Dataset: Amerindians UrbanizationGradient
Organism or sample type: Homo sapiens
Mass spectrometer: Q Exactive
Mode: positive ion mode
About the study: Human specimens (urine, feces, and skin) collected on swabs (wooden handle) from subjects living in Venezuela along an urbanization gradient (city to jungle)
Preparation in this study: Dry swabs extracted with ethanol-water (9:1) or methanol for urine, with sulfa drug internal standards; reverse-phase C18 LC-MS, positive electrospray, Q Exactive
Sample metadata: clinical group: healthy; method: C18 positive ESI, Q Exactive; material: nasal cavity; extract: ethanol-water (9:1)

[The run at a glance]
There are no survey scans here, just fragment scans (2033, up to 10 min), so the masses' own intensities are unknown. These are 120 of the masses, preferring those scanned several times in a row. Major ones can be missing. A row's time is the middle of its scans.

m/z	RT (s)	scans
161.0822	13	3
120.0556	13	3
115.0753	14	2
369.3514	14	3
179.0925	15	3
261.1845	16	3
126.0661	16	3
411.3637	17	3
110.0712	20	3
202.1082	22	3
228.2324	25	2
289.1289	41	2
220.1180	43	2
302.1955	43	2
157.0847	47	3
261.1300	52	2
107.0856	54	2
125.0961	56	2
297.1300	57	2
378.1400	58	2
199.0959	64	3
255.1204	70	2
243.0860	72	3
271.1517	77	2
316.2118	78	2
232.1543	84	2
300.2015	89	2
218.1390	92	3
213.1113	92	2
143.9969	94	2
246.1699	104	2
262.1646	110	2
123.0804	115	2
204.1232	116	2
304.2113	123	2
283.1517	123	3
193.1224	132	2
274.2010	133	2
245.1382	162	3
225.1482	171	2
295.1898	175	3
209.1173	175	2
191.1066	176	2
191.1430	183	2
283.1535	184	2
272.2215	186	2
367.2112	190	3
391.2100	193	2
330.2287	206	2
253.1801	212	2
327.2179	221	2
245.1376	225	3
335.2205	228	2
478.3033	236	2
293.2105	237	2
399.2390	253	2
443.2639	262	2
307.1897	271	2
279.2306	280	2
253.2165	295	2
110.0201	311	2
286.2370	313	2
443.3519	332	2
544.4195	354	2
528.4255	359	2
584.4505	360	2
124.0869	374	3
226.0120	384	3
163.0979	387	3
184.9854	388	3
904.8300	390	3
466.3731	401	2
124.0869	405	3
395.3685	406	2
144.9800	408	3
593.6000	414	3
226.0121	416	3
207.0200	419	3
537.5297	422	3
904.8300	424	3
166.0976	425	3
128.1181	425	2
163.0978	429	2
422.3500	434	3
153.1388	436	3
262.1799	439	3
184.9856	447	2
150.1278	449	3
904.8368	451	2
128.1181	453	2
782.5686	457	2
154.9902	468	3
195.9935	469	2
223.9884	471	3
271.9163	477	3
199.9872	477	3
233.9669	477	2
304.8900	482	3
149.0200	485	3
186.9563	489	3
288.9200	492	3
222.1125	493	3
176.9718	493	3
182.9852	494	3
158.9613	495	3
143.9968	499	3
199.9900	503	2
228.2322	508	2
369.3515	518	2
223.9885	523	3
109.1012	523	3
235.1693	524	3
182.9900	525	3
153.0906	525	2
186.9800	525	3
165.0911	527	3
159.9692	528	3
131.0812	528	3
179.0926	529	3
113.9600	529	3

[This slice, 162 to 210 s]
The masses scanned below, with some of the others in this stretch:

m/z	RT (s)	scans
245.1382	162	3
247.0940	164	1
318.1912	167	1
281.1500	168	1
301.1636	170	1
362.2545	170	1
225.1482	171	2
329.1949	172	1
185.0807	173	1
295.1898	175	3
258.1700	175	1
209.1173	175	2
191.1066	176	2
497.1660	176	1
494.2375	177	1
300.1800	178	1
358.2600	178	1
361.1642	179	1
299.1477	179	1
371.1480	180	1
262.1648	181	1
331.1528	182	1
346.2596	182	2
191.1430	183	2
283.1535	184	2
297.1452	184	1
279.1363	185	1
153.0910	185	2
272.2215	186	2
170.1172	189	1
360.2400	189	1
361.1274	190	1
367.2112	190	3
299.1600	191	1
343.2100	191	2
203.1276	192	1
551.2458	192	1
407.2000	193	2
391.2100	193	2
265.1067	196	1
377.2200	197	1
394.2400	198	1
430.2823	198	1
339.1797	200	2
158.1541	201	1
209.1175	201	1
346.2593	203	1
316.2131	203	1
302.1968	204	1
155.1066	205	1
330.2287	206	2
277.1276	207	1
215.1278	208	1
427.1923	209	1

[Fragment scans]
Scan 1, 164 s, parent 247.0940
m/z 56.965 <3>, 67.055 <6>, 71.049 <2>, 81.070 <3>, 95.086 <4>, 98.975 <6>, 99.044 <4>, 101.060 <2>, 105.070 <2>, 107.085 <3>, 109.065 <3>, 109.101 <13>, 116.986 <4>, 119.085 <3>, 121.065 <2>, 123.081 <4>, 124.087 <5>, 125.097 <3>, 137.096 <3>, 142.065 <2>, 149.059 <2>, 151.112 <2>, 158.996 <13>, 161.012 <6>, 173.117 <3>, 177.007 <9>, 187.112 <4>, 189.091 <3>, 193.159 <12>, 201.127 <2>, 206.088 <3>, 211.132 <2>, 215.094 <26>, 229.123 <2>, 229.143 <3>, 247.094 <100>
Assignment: Ion formula C12H16NaO4+; adduct and structure open. This ion alone may not settle the call.

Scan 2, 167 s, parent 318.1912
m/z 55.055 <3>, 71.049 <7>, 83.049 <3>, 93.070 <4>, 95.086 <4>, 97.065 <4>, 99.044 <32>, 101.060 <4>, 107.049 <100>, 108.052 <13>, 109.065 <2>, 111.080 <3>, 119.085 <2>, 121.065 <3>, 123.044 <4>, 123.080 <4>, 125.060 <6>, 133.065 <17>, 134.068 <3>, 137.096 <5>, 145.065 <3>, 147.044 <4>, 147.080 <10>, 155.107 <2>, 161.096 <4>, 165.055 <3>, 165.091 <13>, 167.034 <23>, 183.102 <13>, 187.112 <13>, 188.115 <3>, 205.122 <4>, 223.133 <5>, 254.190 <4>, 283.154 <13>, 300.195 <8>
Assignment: Ion C15H28NO6+, likely [M+NH4]+ of C15H24O6; structure open. Estimated probability 0.76.
Annotated peaks:
71.049 C4H7O+
95.086 C7H11+
99.044 C5H7O2+
101.060 C5H9O2+
107.049 C7H7O+
125.060 C7H9O2+
133.065 C9H9O+
137.096 C9H13O+
147.080 C10H11O+
165.091 C10H13O2+
167.034 C8H7O4+
183.102 C10H15O3+
187.112 C13H15O+
205.122 C13H17O2+
223.133 C13H19O3+
283.154 C15H23O5+

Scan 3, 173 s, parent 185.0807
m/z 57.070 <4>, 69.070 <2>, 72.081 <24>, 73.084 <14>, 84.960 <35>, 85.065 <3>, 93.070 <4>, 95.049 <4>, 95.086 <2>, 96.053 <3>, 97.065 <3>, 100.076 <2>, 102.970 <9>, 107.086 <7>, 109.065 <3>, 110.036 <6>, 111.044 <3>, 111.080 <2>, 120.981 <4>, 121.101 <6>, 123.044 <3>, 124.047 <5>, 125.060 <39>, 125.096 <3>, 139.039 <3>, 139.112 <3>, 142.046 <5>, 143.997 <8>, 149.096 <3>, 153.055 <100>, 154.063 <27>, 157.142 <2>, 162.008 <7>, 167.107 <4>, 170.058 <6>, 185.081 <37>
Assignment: Ion C9H13O4+, likely [M+H]+ of C9H12O4; structure open. Estimated probability 0.90.
Annotated peaks:
107.086 C8H11+
125.060 C7H9O2+
153.055 C8H9O3+
154.063 C8H10O3+•
185.081 precursor
Ranked candidates for C9H12O4 [M+H]+:
3,4,5-Trimethoxyphenol, COc1cc(O)cc(OC)c1OC (0.26)
2,4,5-trimethoxyphenol, COc1cc(OC)c(OC)cc1O (0.08)
2,3,5-trimethoxyphenol, COc1cc(O)c(OC)c(OC)c1 (0.07)
not listed (0.59)

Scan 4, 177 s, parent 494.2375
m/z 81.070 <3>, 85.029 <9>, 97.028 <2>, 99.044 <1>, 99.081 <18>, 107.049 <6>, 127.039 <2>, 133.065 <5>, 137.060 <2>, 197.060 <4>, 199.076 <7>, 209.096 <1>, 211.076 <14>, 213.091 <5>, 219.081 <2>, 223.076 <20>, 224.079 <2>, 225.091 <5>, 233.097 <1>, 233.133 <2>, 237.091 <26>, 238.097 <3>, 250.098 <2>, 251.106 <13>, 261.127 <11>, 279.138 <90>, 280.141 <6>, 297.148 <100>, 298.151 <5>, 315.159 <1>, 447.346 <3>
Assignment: Ion C25H36NO9+, likely [M+NH4]+ of C25H32O9; structure open. Estimated probability 0.99.
Annotated peaks:
85.029 C4H5O2+
99.081 C6H11O+
107.049 C7H7O+
133.065 C9H9O+
199.076 C13H11O2+
211.076 C14H11O2+
213.091 C14H13O2+
223.076 C15H11O2+
225.091 C15H13O2+
237.091 C16H13O2+
251.106 C17H15O2+
261.127 C19H17O+
297.148 C19H21O3+

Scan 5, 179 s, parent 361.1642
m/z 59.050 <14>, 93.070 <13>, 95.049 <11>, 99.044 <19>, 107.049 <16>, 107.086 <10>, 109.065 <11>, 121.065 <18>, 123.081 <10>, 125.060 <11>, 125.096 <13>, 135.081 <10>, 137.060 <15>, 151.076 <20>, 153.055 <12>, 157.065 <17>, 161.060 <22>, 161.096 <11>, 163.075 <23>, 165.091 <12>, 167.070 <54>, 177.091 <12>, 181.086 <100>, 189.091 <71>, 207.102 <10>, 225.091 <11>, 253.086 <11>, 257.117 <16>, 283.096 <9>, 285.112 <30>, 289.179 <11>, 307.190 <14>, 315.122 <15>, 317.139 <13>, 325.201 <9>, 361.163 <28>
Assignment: Ion formula C20H25O6+; adduct and structure open. Estimated probability 1.00.
Annotated peaks:
59.050 C3H7O+
93.070 C7H9+
95.049 C6H7O+
99.044 C5H7O2+
107.049 C7H7O+
107.086 C8H11+
109.065 C7H9O+
121.065 C8H9O+
125.060 C7H9O2+
135.081 C9H11O+
137.060 C8H9O2+
151.076 C9H11O2+
153.055 C8H9O3+
157.065 C11H9O+
161.060 C10H9O2+
161.096 C11H13O+
163.075 C10H11O2+
165.091 C10H13O2+
167.070 C9H11O3+
177.091 C11H13O2+
181.086 C10H13O3+
189.091 C12H13O2+
207.102 C12H15O3+
225.091 C15H13O2+
257.117 C16H17O3+
283.096 C17H15O4+
285.112 C17H17O4+
289.179 C18H25O3+
315.122 C18H19O5+
317.139 C18H21O5+
361.163 precursor

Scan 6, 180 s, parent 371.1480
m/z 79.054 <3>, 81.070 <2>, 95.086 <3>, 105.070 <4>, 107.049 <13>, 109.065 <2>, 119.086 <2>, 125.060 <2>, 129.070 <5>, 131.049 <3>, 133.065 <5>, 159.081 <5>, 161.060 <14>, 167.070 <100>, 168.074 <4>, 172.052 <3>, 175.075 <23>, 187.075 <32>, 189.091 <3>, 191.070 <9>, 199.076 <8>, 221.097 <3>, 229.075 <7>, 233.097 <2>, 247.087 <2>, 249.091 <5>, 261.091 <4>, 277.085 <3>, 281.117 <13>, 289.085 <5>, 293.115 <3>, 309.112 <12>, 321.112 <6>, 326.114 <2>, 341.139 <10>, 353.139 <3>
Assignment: Ion formula probably C21H23O6+. Estimated probability 0.88.
Annotated peaks:
107.049 C7H7O+
129.070 C10H9+
133.065 C9H9O+
159.081 C11H11O+
161.060 C10H9O2+
167.070 C9H11O3+
175.075 C11H11O2+
187.075 C12H11O2+
191.070 C11H11O3+
199.076 C13H11O2+
249.091 C17H13O2+
261.091 C18H13O2+
281.117 C18H17O3+
289.085 C19H13O3+
309.112 C19H17O4+
321.112 C20H17O4+
341.139 C20H21O5+

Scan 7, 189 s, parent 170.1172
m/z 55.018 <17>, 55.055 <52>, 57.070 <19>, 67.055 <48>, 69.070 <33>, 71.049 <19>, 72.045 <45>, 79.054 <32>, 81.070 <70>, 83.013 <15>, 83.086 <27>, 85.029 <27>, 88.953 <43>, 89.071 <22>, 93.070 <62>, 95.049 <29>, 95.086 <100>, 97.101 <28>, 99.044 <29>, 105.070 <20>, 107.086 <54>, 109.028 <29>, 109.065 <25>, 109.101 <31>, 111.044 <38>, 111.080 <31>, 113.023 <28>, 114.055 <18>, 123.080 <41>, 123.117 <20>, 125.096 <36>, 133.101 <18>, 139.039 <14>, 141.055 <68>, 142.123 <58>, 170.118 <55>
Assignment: Ion formula C9H16NO2+; adduct and structure open. May be an in-source fragment. Estimated probability 0.99.
Annotated peaks:
55.018 C3H3O+
55.055 C4H7+
57.070 C4H9+
67.055 C5H7+
69.070 C5H9+
71.049 C4H7O+
79.054 C6H7+
81.070 C6H9+
83.013 C4H3O2+
83.086 C6H11+
85.029 C4H5O2+
93.070 C7H9+
95.049 C6H7O+
95.086 C7H11+
97.101 C7H13+
99.044 C5H7O2+
105.070 C8H9+
107.086 C8H11+
109.065 C7H9O+
109.101 C8H13+
111.044 C6H7O2+
111.080 C7H11O+
170.118 precursor

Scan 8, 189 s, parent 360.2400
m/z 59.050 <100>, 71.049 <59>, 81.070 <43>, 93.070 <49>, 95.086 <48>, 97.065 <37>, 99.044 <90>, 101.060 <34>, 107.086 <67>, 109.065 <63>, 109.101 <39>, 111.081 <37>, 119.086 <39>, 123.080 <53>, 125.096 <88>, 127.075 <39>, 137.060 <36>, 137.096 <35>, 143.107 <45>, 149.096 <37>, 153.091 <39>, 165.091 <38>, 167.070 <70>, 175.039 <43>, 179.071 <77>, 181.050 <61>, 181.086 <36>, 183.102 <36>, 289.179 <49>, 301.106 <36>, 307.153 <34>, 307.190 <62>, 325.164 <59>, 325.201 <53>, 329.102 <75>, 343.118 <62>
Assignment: Ion formula probably C18H34NO6+. This scan alone may not settle the call. Estimated probability 0.74.
Annotated peaks:
59.050 C3H7O+
71.049 C4H7O+
81.070 C6H9+
93.070 C7H9+
95.086 C7H11+
97.065 C6H9O+
99.044 C5H7O2+
101.060 C5H9O2+
107.086 C8H11+
109.065 C7H9O+
109.101 C8H13+
111.081 C7H11O+
119.086 C9H11+
127.075 C7H11O2+
137.060 C8H9O2+
137.096 C9H13O+
143.107 C8H15O2+
149.096 C10H13O+
153.091 C9H13O2+
165.091 C10H13O2+
167.070 C9H11O3+
175.039 C10H7O3+
179.071 C10H11O3+
181.050 C9H9O4+
181.086 C10H13O3+
183.102 C10H15O3+
289.179 C18H25O3+
307.190 C18H27O4+
325.201 C18H29O5+

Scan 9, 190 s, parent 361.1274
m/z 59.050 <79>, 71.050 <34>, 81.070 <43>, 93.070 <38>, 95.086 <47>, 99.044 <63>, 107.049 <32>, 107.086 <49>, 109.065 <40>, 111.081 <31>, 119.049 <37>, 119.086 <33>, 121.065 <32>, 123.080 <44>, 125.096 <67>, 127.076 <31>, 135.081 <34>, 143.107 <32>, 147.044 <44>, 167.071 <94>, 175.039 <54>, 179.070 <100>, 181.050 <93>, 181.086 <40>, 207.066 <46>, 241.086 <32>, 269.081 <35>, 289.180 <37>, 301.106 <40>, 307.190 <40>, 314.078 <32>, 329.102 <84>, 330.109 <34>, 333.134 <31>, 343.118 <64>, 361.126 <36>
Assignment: Ion formula C19H21O7+; adduct and structure open. Estimated probability 1.00.
Annotated peaks:
59.050 C3H7O+
71.050 C4H7O+
81.070 C6H9+
93.070 C7H9+
95.086 C7H11+
99.044 C5H7O2+
107.049 C7H7O+
107.086 C8H11+
109.065 C7H9O+
111.081 C7H11O+
119.049 C8H7O+
119.086 C9H11+
121.065 C8H9O+
127.076 C7H11O2+
135.081 C9H11O+
143.107 C8H15O2+
147.044 C9H7O2+
167.071 C9H11O3+
175.039 C10H7O3+
179.070 C10H11O3+
181.050 C9H9O4+
181.086 C10H13O3+
207.066 C11H11O4+
241.086 C15H13O3+
269.081 C16H13O4+
301.106 C17H17O5+
314.078 C17H14O6+•
329.102 C18H17O6+
330.109 C18H18O6+•
333.134 C18H21O6+
343.118 C19H19O6+
361.126 precursor

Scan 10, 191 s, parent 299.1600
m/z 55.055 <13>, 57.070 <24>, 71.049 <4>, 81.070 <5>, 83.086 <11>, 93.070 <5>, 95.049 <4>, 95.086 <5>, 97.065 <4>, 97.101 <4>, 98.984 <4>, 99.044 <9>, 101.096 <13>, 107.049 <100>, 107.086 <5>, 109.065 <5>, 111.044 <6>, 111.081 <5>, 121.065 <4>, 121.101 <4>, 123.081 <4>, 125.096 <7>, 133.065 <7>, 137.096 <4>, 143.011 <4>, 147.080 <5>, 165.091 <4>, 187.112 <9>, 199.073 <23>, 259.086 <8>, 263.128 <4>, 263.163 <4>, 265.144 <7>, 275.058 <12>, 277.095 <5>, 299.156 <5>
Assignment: Low-mass fragments fit 111.081 C7H11O+, 111.044 C6H7O2+, 107.086 C8H11+, 107.049 C7H7O+, 101.096 C6H13O+, 99.044 C5H7O2+, 83.086 C6H11+, 81.070 C6H9+, 57.070 C4H9+, 55.055 C4H7+. Formula candidates: C14H23N2O5+ 0.18.

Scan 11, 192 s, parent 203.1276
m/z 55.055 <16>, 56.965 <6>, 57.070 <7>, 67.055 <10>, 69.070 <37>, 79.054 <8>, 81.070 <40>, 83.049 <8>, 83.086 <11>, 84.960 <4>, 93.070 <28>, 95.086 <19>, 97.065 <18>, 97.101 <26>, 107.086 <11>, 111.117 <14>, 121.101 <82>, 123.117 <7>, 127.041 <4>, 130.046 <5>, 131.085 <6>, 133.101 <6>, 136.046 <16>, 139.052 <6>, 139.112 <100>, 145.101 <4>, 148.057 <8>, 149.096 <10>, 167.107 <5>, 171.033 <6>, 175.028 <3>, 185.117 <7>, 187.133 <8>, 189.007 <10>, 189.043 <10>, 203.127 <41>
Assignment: C10H18O4, [M+H]+: Sebacic acid or an isomer (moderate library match). O=C(O)CCCCCCCCC(=O)O. Belongs to Lipids and lipid-like molecules / Fatty Acyls.
Annotated peaks:
55.055 C4H7+
67.055 C5H7+
69.070 C5H9+
79.054 C6H7+
81.070 C6H9+
83.049 C5H7O+
93.070 C7H9+
95.086 C7H11+
97.065 C6H9O+
97.101 C7H13+
107.086 C8H11+
111.117 C8H15+
131.085 C10H11+
139.112 C9H15O+
149.096 C10H13O+
203.127 precursor

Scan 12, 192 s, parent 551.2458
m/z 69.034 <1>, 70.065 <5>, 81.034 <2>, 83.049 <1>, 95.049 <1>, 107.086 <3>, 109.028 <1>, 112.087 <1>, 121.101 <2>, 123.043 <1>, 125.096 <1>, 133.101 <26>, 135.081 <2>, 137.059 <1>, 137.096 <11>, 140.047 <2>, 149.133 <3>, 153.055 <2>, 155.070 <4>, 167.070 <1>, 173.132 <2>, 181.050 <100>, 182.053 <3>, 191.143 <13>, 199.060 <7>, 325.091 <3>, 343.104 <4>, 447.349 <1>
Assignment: Ion C28H39O11+, likely [M+H]+ of C28H38O11; structure open. Estimated probability 0.97. Class: Tannins.
Annotated peaks:
137.096 C9H13O+
155.070 C8H11O3+
181.050 C9H9O4+
191.143 C13H19O+
199.060 C9H11O5+
Ranked candidates for C28H38O11 [M+H]+:
COc1cc(C(=O)OCC2OC(OC(C)C=CC3C(C)=CC(=O)CC3(C)C)C(O)C(O)C2O)cc(OC)c1O (in silico) (0.22)
not listed (0.78)

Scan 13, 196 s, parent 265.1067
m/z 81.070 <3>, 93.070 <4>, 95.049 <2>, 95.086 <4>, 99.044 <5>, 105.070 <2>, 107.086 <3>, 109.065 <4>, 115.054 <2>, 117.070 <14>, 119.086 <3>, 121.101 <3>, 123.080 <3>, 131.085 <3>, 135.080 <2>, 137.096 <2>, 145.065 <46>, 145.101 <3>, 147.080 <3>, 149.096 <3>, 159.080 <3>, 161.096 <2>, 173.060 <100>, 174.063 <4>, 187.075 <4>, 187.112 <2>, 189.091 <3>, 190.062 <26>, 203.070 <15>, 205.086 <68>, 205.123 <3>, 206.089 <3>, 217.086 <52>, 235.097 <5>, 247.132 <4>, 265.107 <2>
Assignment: Ion formula C14H17O5+; adduct and structure open. Estimated probability 1.00.
Annotated peaks:
99.044 C5H7O2+
117.070 C9H9+
145.065 C10H9O+
173.060 C11H9O2+
190.062 C11H10O3+•
203.070 C12H11O3+
205.086 C12H13O3+
217.086 C13H13O3+
235.097 C13H15O4+
265.107 precursor

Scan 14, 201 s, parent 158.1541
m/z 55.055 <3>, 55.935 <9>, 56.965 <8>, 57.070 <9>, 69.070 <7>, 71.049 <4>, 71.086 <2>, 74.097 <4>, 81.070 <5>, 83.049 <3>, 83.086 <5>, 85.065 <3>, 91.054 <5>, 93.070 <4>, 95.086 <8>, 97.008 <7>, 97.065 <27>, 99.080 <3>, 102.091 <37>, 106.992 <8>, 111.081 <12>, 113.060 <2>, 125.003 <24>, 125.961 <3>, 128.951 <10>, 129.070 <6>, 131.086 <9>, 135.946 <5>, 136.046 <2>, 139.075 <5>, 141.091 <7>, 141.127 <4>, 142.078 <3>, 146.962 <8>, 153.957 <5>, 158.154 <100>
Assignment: Ion C9H20NO+, likely [M+H]+ of C9H19NO; structure open.

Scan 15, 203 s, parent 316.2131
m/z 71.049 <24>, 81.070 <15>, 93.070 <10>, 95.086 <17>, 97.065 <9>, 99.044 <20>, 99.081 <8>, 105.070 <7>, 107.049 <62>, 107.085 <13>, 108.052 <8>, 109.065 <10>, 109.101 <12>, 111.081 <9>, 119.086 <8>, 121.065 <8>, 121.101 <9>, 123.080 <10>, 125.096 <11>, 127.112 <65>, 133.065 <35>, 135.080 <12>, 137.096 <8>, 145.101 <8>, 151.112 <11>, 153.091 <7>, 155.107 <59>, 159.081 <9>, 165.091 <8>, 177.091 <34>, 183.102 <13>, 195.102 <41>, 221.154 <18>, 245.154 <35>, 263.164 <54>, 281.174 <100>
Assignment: Ion C16H30NO5+, likely [M+NH4]+ of C16H26O5; structure open. Estimated probability 1.00.
Annotated peaks:
71.049 C4H7O+
81.070 C6H9+
93.070 C7H9+
95.086 C7H11+
97.065 C6H9O+
99.044 C5H7O2+
99.081 C6H11O+
105.070 C8H9+
107.049 C7H7O+
107.085 C8H11+
109.065 C7H9O+
109.101 C8H13+
111.081 C7H11O+
119.086 C9H11+
121.065 C8H9O+
127.112 C8H15O+
133.065 C9H9O+
135.080 C9H11O+
137.096 C9H13O+
145.101 C11H13+
151.112 C10H15O+
153.091 C9H13O2+
155.107 C9H15O2+
159.081 C11H11O+
165.091 C10H13O2+
183.102 C10H15O3+
221.154 C14H21O2+
245.154 C16H21O2+
263.164 C16H23O3+
281.174 C16H25O4+

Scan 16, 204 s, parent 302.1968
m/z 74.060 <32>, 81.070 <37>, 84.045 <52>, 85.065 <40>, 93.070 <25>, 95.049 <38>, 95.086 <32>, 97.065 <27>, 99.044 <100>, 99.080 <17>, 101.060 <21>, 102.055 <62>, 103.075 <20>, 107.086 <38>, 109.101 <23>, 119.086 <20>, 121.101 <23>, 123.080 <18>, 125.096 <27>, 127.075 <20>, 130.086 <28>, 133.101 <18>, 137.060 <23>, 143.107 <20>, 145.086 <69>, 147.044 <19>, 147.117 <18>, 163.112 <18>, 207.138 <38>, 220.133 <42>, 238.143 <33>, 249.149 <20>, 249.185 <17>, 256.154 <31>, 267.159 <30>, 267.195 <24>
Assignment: Ion formula C15H28NO5+; adduct and structure open. Estimated probability 1.00.
Annotated peaks:
74.060 C3H8NO+
81.070 C6H9+
84.045 C4H6NO+
85.065 C5H9O+
93.070 C7H9+
95.049 C6H7O+
95.086 C7H11+
97.065 C6H9O+
99.044 C5H7O2+
99.080 C6H11O+
101.060 C5H9O2+
102.055 C4H8NO2+
103.075 C5H11O2+
107.086 C8H11+
109.101 C8H13+
119.086 C9H11+
127.075 C7H11O2+
130.086 C6H12NO2+
137.060 C8H9O2+
143.107 C8H15O2+
145.086 C7H13O3+
147.044 C9H7O2+
147.117 C11H15+
163.112 C11H15O+
207.138 C13H19O2+
220.133 C13H18NO2+
238.143 C13H20NO3+
249.149 C15H21O3+
256.154 C13H22NO4+
267.159 C15H23O4+

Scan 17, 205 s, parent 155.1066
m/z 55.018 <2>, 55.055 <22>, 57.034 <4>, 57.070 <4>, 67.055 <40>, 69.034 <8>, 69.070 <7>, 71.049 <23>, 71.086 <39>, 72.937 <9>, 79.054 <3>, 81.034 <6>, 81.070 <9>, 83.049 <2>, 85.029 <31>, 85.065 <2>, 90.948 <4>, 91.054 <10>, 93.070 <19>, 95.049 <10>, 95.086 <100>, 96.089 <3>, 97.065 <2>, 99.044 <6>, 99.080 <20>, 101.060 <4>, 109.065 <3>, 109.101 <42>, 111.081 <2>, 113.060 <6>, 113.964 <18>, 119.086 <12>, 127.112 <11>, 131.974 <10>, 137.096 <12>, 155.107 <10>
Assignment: Ion formula C9H15O2+; adduct and structure open. Estimated probability 1.00.
Annotated peaks:
55.055 C4H7+
57.034 C3H5O+
67.055 C5H7+
69.034 C4H5O+
69.070 C5H9+
71.049 C4H7O+
71.086 C5H11+
81.034 C5H5O+
81.070 C6H9+
85.029 C4H5O2+
91.054 C7H7+
93.070 C7H9+
95.049 C6H7O+
95.086 C7H11+
99.044 C5H7O2+
99.080 C6H11O+
109.101 C8H13+
113.060 C6H9O2+
119.086 C9H11+
127.112 C8H15O+
137.096 C9H13O+
155.107 precursor

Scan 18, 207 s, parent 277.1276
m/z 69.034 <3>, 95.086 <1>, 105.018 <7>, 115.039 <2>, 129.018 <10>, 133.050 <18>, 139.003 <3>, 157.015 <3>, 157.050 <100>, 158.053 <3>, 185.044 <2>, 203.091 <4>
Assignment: Triethyl citrate, C12H20O7, [M+H]+, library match (level 2). SMILES CCOC(=O)CC(O)(CC(=O)OCC)C(=O)OCC.
Annotated peaks:
105.018 C3H5O4+
115.039 C5H7O3+
129.018 C5H5O4+
133.050 C5H9O4+
157.050 C7H9O4+
203.091 C9H15O5+

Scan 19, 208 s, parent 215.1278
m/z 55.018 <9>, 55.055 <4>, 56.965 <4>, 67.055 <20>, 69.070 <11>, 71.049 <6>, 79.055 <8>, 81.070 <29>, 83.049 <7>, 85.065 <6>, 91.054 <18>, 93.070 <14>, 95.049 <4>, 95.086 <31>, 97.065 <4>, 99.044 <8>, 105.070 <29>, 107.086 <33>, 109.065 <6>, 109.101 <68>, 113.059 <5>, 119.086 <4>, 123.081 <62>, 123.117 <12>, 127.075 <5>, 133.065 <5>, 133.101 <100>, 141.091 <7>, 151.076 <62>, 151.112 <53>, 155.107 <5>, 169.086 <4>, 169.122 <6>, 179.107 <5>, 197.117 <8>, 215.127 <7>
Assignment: Ion formula C11H19O4+; adduct and structure open. Estimated probability 1.00.
Annotated peaks:
55.018 C3H3O+
55.055 C4H7+
67.055 C5H7+
69.070 C5H9+
71.049 C4H7O+
79.055 C6H7+
81.070 C6H9+
83.049 C5H7O+
85.065 C5H9O+
91.054 C7H7+
93.070 C7H9+
95.049 C6H7O+
95.086 C7H11+
97.065 C6H9O+
99.044 C5H7O2+
105.070 C8H9+
107.086 C8H11+
109.065 C7H9O+
109.101 C8H13+
113.059 C6H9O2+
119.086 C9H11+
123.117 C9H15+
127.075 C7H11O2+
133.065 C9H9O+
141.091 C8H13O2+
151.076 C9H11O2+
151.112 C10H15O+
155.107 C9H15O2+
169.086 C9H13O3+
169.122 C10H17O2+
179.107 C11H15O2+
197.117 C11H17O3+
215.127 precursor

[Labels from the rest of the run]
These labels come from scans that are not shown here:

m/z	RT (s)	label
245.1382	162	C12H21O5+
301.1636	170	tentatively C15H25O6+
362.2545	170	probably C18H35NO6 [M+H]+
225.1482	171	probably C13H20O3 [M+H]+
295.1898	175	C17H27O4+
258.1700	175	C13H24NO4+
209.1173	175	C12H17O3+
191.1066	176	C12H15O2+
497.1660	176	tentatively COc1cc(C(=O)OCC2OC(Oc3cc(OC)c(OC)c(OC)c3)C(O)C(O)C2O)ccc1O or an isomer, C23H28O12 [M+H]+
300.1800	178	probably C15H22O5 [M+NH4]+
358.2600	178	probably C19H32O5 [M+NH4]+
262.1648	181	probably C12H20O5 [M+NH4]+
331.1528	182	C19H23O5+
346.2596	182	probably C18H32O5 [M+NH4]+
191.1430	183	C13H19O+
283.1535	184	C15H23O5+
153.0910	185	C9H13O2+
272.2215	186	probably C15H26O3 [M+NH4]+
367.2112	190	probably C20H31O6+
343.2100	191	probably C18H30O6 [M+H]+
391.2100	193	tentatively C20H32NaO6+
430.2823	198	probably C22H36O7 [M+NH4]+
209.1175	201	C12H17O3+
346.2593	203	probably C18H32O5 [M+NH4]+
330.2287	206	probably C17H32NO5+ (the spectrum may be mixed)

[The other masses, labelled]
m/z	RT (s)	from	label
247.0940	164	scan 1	probably C12H16NaO4+
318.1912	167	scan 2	probably C15H24O6 [M+NH4]+
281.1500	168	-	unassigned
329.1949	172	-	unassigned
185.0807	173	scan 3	probably C9H12O4 [M+H]+
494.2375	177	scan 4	probably C25H32O9 [M+NH4]+
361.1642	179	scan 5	C20H25O6+
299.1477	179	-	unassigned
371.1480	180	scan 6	tentatively C21H23O6+
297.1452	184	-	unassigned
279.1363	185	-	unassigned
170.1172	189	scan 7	C9H16NO2+
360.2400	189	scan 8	tentatively C18H34NO6+
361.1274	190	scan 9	C19H21O7+
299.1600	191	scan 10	unassigned
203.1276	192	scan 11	tentatively Sebacic acid or an isomer, C10H18O4 [M+H]+
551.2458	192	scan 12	probably C28H38O11 [M+H]+
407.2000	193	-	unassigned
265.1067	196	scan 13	C14H17O5+
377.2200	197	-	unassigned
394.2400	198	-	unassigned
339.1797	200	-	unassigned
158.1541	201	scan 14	probably C9H19NO [M+H]+
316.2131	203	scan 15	probably C16H26O5 [M+NH4]+
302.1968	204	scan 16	C15H28NO5+
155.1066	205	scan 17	C9H15O2+
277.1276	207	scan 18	putatively Triethyl citrate, C12H20O7 [M+H]+, usually a lab contaminant
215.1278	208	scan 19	C11H19O4+
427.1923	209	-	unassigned